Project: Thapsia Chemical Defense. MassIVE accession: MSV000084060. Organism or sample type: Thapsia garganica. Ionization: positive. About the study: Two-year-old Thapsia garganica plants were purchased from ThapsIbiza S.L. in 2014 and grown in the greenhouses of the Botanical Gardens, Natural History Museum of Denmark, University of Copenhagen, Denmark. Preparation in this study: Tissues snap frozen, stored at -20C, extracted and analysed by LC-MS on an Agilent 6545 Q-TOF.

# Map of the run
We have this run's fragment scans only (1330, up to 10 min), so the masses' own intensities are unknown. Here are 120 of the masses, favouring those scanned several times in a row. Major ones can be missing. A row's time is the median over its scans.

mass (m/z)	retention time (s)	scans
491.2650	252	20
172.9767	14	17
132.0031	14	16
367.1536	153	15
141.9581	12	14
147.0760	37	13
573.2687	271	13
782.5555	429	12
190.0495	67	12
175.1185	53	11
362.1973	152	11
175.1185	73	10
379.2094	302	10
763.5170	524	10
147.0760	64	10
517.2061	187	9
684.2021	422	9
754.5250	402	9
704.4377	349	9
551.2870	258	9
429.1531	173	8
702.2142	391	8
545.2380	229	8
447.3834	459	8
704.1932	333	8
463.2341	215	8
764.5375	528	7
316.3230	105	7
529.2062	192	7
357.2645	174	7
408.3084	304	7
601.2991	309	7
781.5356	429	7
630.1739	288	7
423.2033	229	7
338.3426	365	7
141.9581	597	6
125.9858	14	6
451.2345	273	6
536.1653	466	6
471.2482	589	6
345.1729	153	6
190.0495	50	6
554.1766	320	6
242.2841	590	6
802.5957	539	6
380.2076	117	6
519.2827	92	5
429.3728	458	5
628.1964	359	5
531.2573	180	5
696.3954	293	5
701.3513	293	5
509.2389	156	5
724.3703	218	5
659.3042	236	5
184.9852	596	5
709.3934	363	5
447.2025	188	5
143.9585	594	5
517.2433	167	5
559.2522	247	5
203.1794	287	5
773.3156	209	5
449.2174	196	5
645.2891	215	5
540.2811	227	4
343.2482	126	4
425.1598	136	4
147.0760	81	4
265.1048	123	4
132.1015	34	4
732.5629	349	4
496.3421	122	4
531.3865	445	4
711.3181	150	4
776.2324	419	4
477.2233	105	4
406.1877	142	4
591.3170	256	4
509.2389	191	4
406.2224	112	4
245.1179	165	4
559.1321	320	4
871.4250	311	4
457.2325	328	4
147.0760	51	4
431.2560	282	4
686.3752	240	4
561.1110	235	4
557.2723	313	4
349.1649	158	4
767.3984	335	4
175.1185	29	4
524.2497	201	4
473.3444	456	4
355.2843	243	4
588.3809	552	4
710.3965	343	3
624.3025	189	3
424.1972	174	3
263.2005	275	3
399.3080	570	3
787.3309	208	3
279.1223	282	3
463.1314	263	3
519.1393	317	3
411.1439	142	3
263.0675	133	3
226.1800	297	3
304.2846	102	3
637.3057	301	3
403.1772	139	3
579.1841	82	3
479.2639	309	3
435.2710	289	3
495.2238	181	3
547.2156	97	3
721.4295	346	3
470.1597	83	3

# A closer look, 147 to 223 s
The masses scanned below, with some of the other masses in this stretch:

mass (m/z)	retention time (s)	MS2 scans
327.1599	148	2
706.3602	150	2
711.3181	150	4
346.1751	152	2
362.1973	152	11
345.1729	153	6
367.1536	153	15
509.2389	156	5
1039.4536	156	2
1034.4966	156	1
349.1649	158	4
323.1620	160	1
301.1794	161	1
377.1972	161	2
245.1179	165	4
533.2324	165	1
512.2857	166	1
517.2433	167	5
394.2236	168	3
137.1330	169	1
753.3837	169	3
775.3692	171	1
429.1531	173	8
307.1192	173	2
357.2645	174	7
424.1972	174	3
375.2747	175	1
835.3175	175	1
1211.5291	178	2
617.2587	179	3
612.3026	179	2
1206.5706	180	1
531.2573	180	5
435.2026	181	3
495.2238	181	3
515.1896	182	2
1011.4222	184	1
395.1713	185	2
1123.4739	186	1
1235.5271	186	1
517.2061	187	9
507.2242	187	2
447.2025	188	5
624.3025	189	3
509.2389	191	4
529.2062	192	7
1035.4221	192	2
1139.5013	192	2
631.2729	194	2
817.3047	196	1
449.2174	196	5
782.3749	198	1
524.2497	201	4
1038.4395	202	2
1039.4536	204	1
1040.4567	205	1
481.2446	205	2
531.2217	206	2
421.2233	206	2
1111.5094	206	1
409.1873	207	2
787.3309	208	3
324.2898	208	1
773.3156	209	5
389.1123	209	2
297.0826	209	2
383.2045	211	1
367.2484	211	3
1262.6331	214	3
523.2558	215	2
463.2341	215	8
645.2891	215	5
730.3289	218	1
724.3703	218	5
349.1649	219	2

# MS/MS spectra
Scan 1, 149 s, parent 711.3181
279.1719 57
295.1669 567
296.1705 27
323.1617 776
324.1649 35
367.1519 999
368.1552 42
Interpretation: Best ion formula, uncertain: C40H48NaO10+. (p = 0.57).
Peak formulas, by exact mass: 279.1719: C18H24NaO+

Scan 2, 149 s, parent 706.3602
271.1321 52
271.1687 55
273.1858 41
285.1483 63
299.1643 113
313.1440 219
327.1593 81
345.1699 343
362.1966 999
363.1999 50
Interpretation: Best ion formula, uncertain: C40H52NO10+. This ion alone may not settle the call. (p = 0.78).
Peak formulas, by exact mass: 271.1321: C17H19O3+; 271.1687: C18H23O2+; 273.1858: C18H25O2+; 285.1483: C18H21O3+; 299.1643: C19H23O3+; 313.1440: C19H21O4+; 327.1593: C20H23O4+; 345.1699: C20H25O5+; 362.1966: C20H28NO5+

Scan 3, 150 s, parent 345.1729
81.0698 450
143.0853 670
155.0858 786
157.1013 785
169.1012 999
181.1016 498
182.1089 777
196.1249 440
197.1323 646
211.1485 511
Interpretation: Reads as calcium adduct ion (CaC17H27N3O2+). (p = 0.65)

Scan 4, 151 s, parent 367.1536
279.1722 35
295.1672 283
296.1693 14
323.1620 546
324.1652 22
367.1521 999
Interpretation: Best ion formula, uncertain: C20H24NaO5+. (p = 0.53).
Peak formulas, by exact mass: 323.1620: C19H24NaO3+ loss of CO2; 367.1521: precursor

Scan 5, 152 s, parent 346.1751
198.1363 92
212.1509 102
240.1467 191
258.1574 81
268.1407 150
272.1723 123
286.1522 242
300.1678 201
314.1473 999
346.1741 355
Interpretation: Mass differences fit CH4O to 314.1473, CH2O2 to 300.1678, C2H4O2 to 286.1522. No formula scored well. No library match.

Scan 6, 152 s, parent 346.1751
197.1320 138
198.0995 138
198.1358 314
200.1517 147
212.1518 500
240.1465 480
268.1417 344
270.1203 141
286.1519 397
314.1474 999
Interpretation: Best ion formula, uncertain: C20H25O5+. The selected precursor is its M+1 isotope peak.

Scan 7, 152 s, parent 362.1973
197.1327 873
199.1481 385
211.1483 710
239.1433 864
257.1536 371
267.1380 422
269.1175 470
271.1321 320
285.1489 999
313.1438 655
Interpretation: Reads as calcium adduct ion (CaC16H34O6+). (p = 0.77)

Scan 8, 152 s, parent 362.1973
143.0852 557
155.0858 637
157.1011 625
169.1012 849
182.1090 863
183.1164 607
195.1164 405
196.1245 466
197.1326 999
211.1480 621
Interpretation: Reads as calcium adduct ion (CaC16H34O6+). (p = 0.69)

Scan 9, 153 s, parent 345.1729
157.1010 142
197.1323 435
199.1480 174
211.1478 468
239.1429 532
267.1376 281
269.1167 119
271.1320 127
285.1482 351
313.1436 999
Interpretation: Small ions: 157.1010 C12H13+. No formula scored well. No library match.

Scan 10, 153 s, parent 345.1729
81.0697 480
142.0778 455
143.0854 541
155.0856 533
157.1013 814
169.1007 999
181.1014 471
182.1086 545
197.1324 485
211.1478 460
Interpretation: Reads as calcium adduct ion (CaC17H27N3O2+). (p = 0.65)

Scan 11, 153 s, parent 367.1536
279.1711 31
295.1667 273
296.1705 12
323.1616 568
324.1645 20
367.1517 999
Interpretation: Best ion formula, uncertain: C20H24NaO5+. (p = 0.53).
Peak formulas, by exact mass: 279.1711: C18H24NaO+ loss of C2O4; 323.1616: C19H24NaO3+ loss of CO2; 367.1517: precursor

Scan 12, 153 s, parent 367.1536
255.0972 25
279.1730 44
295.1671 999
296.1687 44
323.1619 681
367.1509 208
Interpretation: Best ion formula, uncertain: C20H24NaO5+. (p = 0.53).
Peak formulas, by exact mass: 323.1619: C19H24NaO3+ loss of CO2; 367.1509: precursor

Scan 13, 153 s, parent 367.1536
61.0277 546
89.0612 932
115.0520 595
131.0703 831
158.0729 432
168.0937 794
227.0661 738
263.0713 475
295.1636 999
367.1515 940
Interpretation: Best ion formula, uncertain: C20H24NaO5+. This scan alone may not settle the call. (p = 0.72).
Peak formulas, by exact mass: 61.0277: C2H5O2+; 131.0703: C6H11O3+; 158.0729: C11H10O+•; 168.0937: C13H12+•; 227.0661: C12H12NaO3+; 367.1515: precursor

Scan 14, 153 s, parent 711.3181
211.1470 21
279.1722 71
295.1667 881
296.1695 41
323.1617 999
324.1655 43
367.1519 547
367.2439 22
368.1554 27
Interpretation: Best ion formula, uncertain: C40H48NaO10+. (p = 0.57)

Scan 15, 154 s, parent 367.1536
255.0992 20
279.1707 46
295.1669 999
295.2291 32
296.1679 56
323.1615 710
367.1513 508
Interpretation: Best ion formula, uncertain: C20H24NaO5+. (p = 0.53).
Peak formulas, by exact mass: 279.1707: C18H24NaO+ loss of C2O4; 323.1615: C19H24NaO3+ loss of CO2; 367.1513: precursor

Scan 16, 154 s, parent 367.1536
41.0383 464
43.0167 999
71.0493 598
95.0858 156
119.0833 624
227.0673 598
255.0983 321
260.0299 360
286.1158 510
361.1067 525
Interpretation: Best ion formula, uncertain: C20H24NaO5+. This scan alone may not settle the call. (p = 0.74).
Peak formulas, by exact mass: 41.0383: C3H5+; 71.0493: C4H7O+; 95.0858: C7H11+; 227.0673: C12H12NaO3+; 255.0983: C14H16NaO3+; 286.1158: C15H19NaO4+•

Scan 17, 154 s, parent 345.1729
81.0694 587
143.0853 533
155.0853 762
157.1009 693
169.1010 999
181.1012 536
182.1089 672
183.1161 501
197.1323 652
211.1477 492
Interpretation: Reads as calcium adduct ion (CaC17H27N3O2+). (p = 0.65)

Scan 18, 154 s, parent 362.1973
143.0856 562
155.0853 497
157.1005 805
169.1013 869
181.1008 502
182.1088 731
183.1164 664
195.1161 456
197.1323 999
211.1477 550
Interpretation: Reads as calcium adduct ion (CaC16H34O6+). (p = 0.69)

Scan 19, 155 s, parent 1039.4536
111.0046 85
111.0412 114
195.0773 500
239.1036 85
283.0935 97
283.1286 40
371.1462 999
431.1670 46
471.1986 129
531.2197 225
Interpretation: Best ion formula, uncertain: C52H72NaO20+. (p = 0.54).
Peak formulas, by exact mass: 111.0046: C3H4NaO3+; 111.0412: C4H8NaO2+; 195.0773: C12H12NaO+; 239.1036: C14H16NaO2+; 283.0935: C15H16NaO4+; 283.1286: C16H20NaO3+
Candidates for C26H36O10 [2M+Na]+, with the chance of each: Nortrilobolide, CC=C(C)C(=O)OC1CC2C(=C1C)C1OC(=O)C(C)(O)C1(O)C(OC(=O)CCC)CC2(C)OC(C)=O 0.24; something else 0.76

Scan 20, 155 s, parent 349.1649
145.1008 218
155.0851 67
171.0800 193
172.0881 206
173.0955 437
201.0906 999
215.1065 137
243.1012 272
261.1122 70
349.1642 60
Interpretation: Best ion formula, uncertain: C19H25O6+. (p = 0.64).
Peak formulas, by exact mass: 145.1008: C11H13+; 155.0851: C12H11+; 171.0800: C12H11O+; 172.0881: C12H12O+•; 173.0955: C12H13O+; 201.0906: C13H13O2+; 215.1065: C14H15O2+; 243.1012: C15H15O3+; 261.1122: C15H17O4+ loss of C4H8O2; 349.1642: precursor

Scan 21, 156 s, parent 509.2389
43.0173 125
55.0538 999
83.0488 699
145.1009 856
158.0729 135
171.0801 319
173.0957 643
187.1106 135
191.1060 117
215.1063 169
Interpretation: [M+H]+ of C26H36O10; best candidate, uncertain: Nortrilobolide, CC=C(C)C(=O)OC1CC2C(=C1C)C1OC(=O)C(C)(O)C1(O)C(OC(=O)CCC)CC2(C)OC(C)=O. (p = 0.61).
Peak formulas, by exact mass: 43.0173: C2H3O+; 55.0538: C4H7+; 83.0488: C5H7O+; 145.1009: C11H13+; 158.0729: C11H10O+•; 171.0801: C12H11O+; 173.0957: C12H13O+; 187.1106: C13H15O+; 191.1060: C12H15O2+; 215.1063: C14H15O2+
Candidates for C26H36O10 [M+H]+, with the chance of each: Nortrilobolide, CC=C(C)C(=O)OC1CC2C(=C1C)C1OC(=O)C(C)(O)C1(O)C(OC(=O)CCC)CC2(C)OC(C)=O 0.61; something else 0.39

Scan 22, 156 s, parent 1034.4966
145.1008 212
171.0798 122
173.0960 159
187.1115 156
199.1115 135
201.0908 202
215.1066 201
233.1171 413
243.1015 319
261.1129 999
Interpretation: [2M+NH4]+ of C26H36O10; best candidate, uncertain: Nortrilobolide, CC=C(C)C(=O)OC1CC2C(=C1C)C1OC(=O)C(C)(O)C1(O)C(OC(=O)CCC)CC2(C)OC(C)=O. This ion alone may not settle the call. (p = 0.57).
Peak formulas, by exact mass: 145.1008: C11H13+; 171.0798: C12H11O+; 173.0960: C12H13O+; 187.1115: C13H15O+; 199.1115: C14H15O+; 201.0908: C13H13O2+; 215.1066: C14H15O2+; 233.1171: C14H17O3+; 243.1015: C15H15O3+; 261.1129: C15H17O4+

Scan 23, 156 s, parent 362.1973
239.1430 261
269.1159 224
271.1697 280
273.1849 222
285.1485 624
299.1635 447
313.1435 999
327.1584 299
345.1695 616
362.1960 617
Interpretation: Reads as calcium adduct ion (CaC16H34O6+). (p = 0.81)

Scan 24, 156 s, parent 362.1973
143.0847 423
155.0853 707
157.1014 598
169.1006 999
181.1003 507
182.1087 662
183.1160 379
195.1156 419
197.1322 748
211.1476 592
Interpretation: Reads as calcium adduct ion (CaC16H34O6+). (p = 0.69)

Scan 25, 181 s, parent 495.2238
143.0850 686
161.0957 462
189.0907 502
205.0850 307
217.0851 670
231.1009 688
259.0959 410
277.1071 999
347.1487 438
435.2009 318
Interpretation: [M+H]+ of C25H34O10; best candidate, uncertain: CC=C(C)C(=O)OC(c1cc(OC)c2c(c1)OCO2)C(C)OC(=O)C(C)(O)C(C)OC(=O)CCC. This ion alone may not settle the call. (p = 0.51).
Peak formulas, by exact mass: 143.0850: C11H11+; 161.0957: C11H13O+; 189.0907: C12H13O2+; 205.0850: C12H13O3+; 217.0851: C13H13O3+; 231.1009: C14H15O3+; 259.0959: C15H15O4+; 277.1071: C15H17O5+; 347.1487: C19H23O6+; 435.2009: C23H31O8+ loss of C2H4O2

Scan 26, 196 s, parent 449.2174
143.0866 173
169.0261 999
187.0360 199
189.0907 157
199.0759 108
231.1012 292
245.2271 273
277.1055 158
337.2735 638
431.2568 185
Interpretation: Best ion formula, uncertain: C24H33O8+. This scan alone may not settle the call. Some main peaks are unassigned, so the spectrum may be mixed.

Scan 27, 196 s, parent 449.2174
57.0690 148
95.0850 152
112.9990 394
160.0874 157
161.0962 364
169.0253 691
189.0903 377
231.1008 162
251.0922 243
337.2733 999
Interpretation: Best ion formula, uncertain: C24H33O8+.

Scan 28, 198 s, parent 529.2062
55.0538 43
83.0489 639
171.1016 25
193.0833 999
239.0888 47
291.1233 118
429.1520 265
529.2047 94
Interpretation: [M+Na]+ of C26H34O10, probably Neohelmanthicin A, CC=C(C)C(=O)OC(c1cc(OC)c2c(c1)OCO2)C(C)OC(=O)C(C)(O)C(C)OC(=O)C(C)=CC. (p = 0.73). Likely class: Benzodioxoles.
Peak formulas, by exact mass: 55.0538: C4H7+ (piece *C(C)=CC); 83.0489: C5H7O+ (piece *C(=O)C(C)=CC); 193.0833: C9H14NaO3+; 239.0888: C10H16NaO5+; 291.1233: C16H19O5+ (piece *C(C)C(OC(=O)C(C)=CC)c1cc(OC)c2c(c1)OCO2); 529.2047: precursor
Candidates for C26H34O10 [M+Na]+, with the chance of each: Neohelmanthicin A, CC=C(C)C(=O)OC(c1cc(OC)c2c(c1)OCO2)C(C)OC(=O)C(C)(O)C(C)OC(=O)C(C)=CC 0.73; CC=C(C)C(=O)OC(c1cc(OC)c2c(c1)OCO2)C(C)OC(=O)C(C)(OC(=O)C(C)=CC)C(C)O 0.03; something else 0.24

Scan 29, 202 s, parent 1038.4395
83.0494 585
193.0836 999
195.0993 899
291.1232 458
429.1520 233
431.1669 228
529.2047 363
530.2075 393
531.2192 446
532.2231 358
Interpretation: Small ions: 83.0494 C5H7O+. No formula scored well. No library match.

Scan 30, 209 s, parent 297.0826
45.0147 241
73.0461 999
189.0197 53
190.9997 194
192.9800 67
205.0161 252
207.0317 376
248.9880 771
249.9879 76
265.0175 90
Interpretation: Likely siloxane background ion. (p = 0.95)

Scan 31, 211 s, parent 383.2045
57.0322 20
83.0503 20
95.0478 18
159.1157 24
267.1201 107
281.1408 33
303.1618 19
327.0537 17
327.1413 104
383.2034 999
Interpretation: [M+Na]+ of C18H32O7; best candidate, uncertain: Tributyl citrate, CCCCOC(=O)CC(O)(CC(=O)OCCCC)C(=O)OCCCC. (p = 0.58). Likely class: Carboxylic acids and derivatives.
Peak formulas, by exact mass: 159.1157: C12H15+; 267.1201: C12H20NaO5+; 327.1413: C14H24NaO7+ loss of C4H8; 383.2034: precursor
Candidates for C18H32O7 [M+Na]+, with the chance of each: Tributyl citrate, CCCCOC(=O)CC(O)(CC(=O)OCCCC)C(=O)OCCCC 0.58; tris(2-methylpropyl) 2-hydroxypropane-1,2,3-tricarboxylate, CC(C)COC(=O)CC(O)(CC(=O)OCC(C)C)C(=O)OCC(C)C 0.05; tributan-2-yl 2-hydroxypropane-1,2,3-tricarboxylate, CCC(C)OC(=O)CC(O)(CC(=O)OC(C)CC)C(=O)OC(C)CC 0.04; CCCCCCCCOC(=O)CC(O)(CC(=O)OCCCC)C(=O)O 0.03; something else 0.30

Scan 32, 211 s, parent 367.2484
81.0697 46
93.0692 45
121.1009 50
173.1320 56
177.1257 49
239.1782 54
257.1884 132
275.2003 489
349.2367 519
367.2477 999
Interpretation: Likely formula C21H34O5 ([M+H]+, ion C21H35O5+). (p = 0.97).
Peak formulas, by exact mass: 81.0697: C6H9+; 93.0692: C7H9+; 121.1009: C9H13+; 173.1320: C13H17+; 239.1782: C18H23+; 257.1884: C18H25O+; 275.2003: C18H27O2+ loss of C3H8O3; 349.2367: C21H33O4+ loss of H2O; 367.2477: precursor
Candidates for C21H34O5 [M+H]+, with the chance of each: CCC=CCC1C(=O)C=CC1CCCCCCCC(=O)OCC(O)CO 0.26; something else 0.74

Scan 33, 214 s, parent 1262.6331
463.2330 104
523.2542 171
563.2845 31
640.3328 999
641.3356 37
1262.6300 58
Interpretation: Best ion formula, uncertain: C64H96NO24+. This ion alone may not settle the call. Some main peaks are unassigned, so the spectrum may be mixed.

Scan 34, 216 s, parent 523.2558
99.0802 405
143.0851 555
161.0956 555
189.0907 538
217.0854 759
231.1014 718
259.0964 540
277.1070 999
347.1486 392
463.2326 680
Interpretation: Likely formula C27H38O10 ([M+H]+, ion C27H39O10+). (p = 0.72).
Peak formulas, by exact mass: 99.0802: C6H11O+; 143.0851: C11H11+; 161.0956: C11H13O+; 189.0907: C12H13O2+; 217.0854: C13H13O3+; 231.1014: C14H15O3+; 259.0964: C15H15O4+; 277.1070: C15H17O5+; 347.1486: C19H23O6+; 463.2326: C25H35O8+ loss of C2H4O2

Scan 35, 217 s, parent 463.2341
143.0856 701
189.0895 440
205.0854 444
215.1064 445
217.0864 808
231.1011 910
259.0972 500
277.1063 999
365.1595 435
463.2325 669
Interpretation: Best ion formula, uncertain: C25H35O8+. This scan alone may not settle the call. (p = 0.79).
Peak formulas, by exact mass: 143.0856: C11H11+; 189.0895: C12H13O2+; 205.0854: C12H13O3+; 215.1064: C14H15O2+; 217.0864: C13H13O3+; 231.1011: C14H15O3+; 259.0972: C15H15O4+; 277.1063: C15H17O5+; 365.1595: C19H25O7+ loss of C6H10O; 463.2325: precursor

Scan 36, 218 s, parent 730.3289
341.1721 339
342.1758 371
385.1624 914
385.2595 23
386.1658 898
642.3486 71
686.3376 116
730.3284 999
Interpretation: Mass differences fit CO2 to 686.3376. Formula candidates: C34H52NO16+, score 0.40. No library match.

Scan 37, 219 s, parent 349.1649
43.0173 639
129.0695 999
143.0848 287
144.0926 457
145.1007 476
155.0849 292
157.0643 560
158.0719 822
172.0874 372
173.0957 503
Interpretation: Likely formula C19H24O6 ([M+H]+, ion C19H25O6+). This scan alone may not settle the call. (p = 0.83).
Peak formulas, by exact mass: 43.0173: C2H3O+; 129.0695: C10H9+; 143.0848: C11H11+; 144.0926: C11H12+•; 145.1007: C11H13+; 155.0849: C12H11+; 157.0643: C11H9O+; 158.0719: C11H10O+•; 172.0874: C12H12O+•; 173.0957: C12H13O+

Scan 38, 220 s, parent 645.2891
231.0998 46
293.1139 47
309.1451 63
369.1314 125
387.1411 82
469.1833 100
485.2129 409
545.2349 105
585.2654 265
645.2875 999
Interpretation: Likely formula C32H46O12 ([M+Na]+, ion C32H46NaO12+). (p = 0.84).
Peak formulas, by exact mass: 293.1139: C17H18NaO3+; 309.1451: C18H22NaO3+; 469.1833: C24H30NaO8+; 585.2654: C30H42NaO10+ loss of C2H4O2; 645.2875: precursor
Candidates for C32H46O12 [M+Na]+, with the chance of each: thapsigargicin, CC=C(C)C(=O)OC1C(C)=C2C(C1OC(=O)CCCCC)C(C)(OC(C)=O)CC(OC(=O)CCC)C1(O)C2OC(=O)C1(C)O 0.43; CC=C(C)C(=O)OC1C(C)=C2C(C1OC(=O)CCCCCCC)C(C)(OC(C)=O)CC(OC(C)=O)C1(O)C2OC(=O)C1(C)O 0.08; CC=C(C)C(=O)OC1C(C)=C2C(C1OC(=O)CCCC)C(C)(OC(C)=O)CC(OC(=O)C(C)CC)C1(O)C2OC(=O)C1(C)O 0.05; something else 0.44

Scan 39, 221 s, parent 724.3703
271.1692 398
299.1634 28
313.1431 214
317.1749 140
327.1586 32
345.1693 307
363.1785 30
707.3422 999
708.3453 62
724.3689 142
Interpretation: Mass differences fit NH3 to 707.3422. No formula scored well. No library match.

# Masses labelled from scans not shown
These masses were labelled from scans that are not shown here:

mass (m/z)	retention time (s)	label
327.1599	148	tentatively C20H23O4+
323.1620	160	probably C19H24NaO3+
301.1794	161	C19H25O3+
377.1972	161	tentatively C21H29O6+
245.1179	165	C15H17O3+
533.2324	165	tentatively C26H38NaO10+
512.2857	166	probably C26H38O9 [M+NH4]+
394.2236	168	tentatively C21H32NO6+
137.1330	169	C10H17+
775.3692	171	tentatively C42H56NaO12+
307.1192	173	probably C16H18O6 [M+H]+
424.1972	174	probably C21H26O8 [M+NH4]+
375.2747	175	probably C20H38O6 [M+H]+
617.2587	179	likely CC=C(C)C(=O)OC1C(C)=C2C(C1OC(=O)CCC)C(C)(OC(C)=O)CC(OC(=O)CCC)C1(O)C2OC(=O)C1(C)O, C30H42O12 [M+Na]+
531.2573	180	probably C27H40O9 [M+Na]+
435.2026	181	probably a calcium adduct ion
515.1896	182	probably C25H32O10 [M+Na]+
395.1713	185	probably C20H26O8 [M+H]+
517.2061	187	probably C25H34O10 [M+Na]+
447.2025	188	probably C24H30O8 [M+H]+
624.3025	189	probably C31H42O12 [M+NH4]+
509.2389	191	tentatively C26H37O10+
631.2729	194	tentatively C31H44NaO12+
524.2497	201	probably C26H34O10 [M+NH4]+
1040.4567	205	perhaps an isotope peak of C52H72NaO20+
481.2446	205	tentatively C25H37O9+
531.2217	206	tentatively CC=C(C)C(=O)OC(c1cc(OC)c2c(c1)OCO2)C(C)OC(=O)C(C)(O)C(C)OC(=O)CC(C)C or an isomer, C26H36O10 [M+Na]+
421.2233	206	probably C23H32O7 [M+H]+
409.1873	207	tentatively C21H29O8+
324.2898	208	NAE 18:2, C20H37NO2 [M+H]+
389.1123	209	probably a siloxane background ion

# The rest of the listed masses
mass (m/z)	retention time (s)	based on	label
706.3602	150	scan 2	tentatively C40H52NO10+
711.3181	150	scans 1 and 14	tentatively C40H48NaO10+
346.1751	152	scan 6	perhaps an isotope peak of C20H25O5+
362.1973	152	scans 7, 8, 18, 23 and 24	probably a calcium adduct ion
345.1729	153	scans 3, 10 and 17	probably a calcium adduct ion
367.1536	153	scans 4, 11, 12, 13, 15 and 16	tentatively C20H24NaO5+
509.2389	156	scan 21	tentatively Nortrilobolide, C26H36O10 [M+H]+
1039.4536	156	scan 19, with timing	probably [2M+Na]+ of the molecule that gives 509.2389 (tentatively Nortrilobolide)
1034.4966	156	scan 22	tentatively Nortrilobolide, C26H36O10 [2M+NH4]+
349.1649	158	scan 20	tentatively C19H25O6+
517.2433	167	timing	probably [M+Na]+ of the molecule that gives 512.2857 (C26H38O9)
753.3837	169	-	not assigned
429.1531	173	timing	probably [M+Na]+ of the molecule that gives 424.1972 (C21H26O8)
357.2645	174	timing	probably [M+H-H2O]+ of the molecule that gives 375.2747 (C20H38O6)
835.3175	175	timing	probably [2M+Na]+ of the molecule that gives 424.1972 (C21H26O8)
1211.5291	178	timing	probably [2M+Na]+ of the molecule that gives 617.2587 (C30H42O12)
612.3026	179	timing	probably [M+NH4]+ of the molecule that gives 617.2587 (C30H42O12)
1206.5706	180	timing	probably [2M+NH4]+ of the molecule that gives 617.2587 (C30H42O12)
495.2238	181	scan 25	tentatively CC=C(C)C(=O)OC(c1cc(OC)c2c(c1)OCO2)C(C)OC(=O)C(C)(O)C(C)OC(=O)CCC, C25H34O10 [M+H]+
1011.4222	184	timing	probably [2M+Na]+ of the molecule that gives 495.2238 (C25H34O10)
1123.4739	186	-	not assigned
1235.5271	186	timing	probably [2M+Na]+ of the molecule that gives 624.3025 (C31H42O12)
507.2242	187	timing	probably [M+H]+ of the molecule that gives 529.2062 (likely Neohelmanthicin A)
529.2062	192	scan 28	likely Neohelmanthicin A, C26H34O10 [M+Na]+
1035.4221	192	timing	probably [2M+Na]+ of the molecule that gives 529.2062 (likely Neohelmanthicin A)
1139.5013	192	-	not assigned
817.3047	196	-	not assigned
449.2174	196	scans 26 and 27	tentatively C24H33O8+ (the spectrum may be mixed)
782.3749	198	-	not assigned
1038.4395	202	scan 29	not assigned
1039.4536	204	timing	probably [2M+Na]+ of the molecule that gives 531.2217 (C26H36O10)
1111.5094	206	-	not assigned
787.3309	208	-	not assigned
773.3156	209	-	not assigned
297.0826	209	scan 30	probably a siloxane background ion
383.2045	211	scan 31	tentatively Tributyl citrate, C18H32O7 [M+Na]+, usually a lab contaminant
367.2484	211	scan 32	probably C21H34O5 [M+H]+
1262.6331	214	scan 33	tentatively C64H96NO24+ (the spectrum may be mixed)
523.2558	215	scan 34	probably C27H38O10 [M+H]+
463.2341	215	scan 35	tentatively C25H35O8+
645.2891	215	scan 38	probably C32H46O12 [M+Na]+
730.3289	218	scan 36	not assigned
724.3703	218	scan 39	not assigned
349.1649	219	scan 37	probably C19H24O6 [M+H]+

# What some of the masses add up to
- At 156 s, 2 masses probably come from one molecule, tentatively Nortrilobolide (C26H36O10): 509.2389 [M+H]+ and 1039.4536 [2M+Na]+.
- At 166 s, 2 masses probably come from one molecule, C26H38O9: 512.2857 [M+NH4]+ and 517.2433 [M+Na]+.
- At 174 s, 3 masses probably come from one molecule, C21H26O8: 424.1972 [M+NH4]+, 429.1531 [M+Na]+ and 835.3175 [2M+Na]+.
- At 175 s, 2 masses probably come from one molecule, C20H38O6: 375.2747 [M+H]+ and 357.2645 [M+H-H2O]+.
- At 179 s, 4 masses probably come from one molecule, likely CC=C(C)C(=O)OC1C(C)=C2C(C1OC(=O)CCC)C(C)(OC(C)=O)CC(OC(=O)CCC)C1(O)C2OC(=O)C1(C)O (C30H42O12): 617.2587 [M+Na]+, 612.3026 [M+NH4]+, 1211.5291 [2M+Na]+ and 1206.5706 [2M+NH4]+.
- At 181 s, 2 masses probably come from one molecule, tentatively CC=C(C)C(=O)OC(c1cc(OC)c2c(c1)OCO2)C(C)OC(=O)C(C)(O)C(C)OC(=O)CCC (C25H34O10): 495.2238 [M+H]+ and 1011.4222 [2M+Na]+.
- At 189 s, 2 masses probably come from one molecule, C31H42O12: 624.3025 [M+NH4]+ and 1235.5271 [2M+Na]+.
- At 192 s, 3 masses probably come from one molecule, likely Neohelmanthicin A (C26H34O10): 529.2062 [M+Na]+, 507.2242 [M+H]+ and 1035.4221 [2M+Na]+.
- At 206 s, 2 masses probably come from one molecule, tentatively CC=C(C)C(=O)OC(c1cc(OC)c2c(c1)OCO2)C(C)OC(=O)C(C)(O)C(C)OC(=O)CC(C)C or an isomer (C26H36O10): 531.2217 [M+Na]+ and 1039.4536 [2M+Na]+.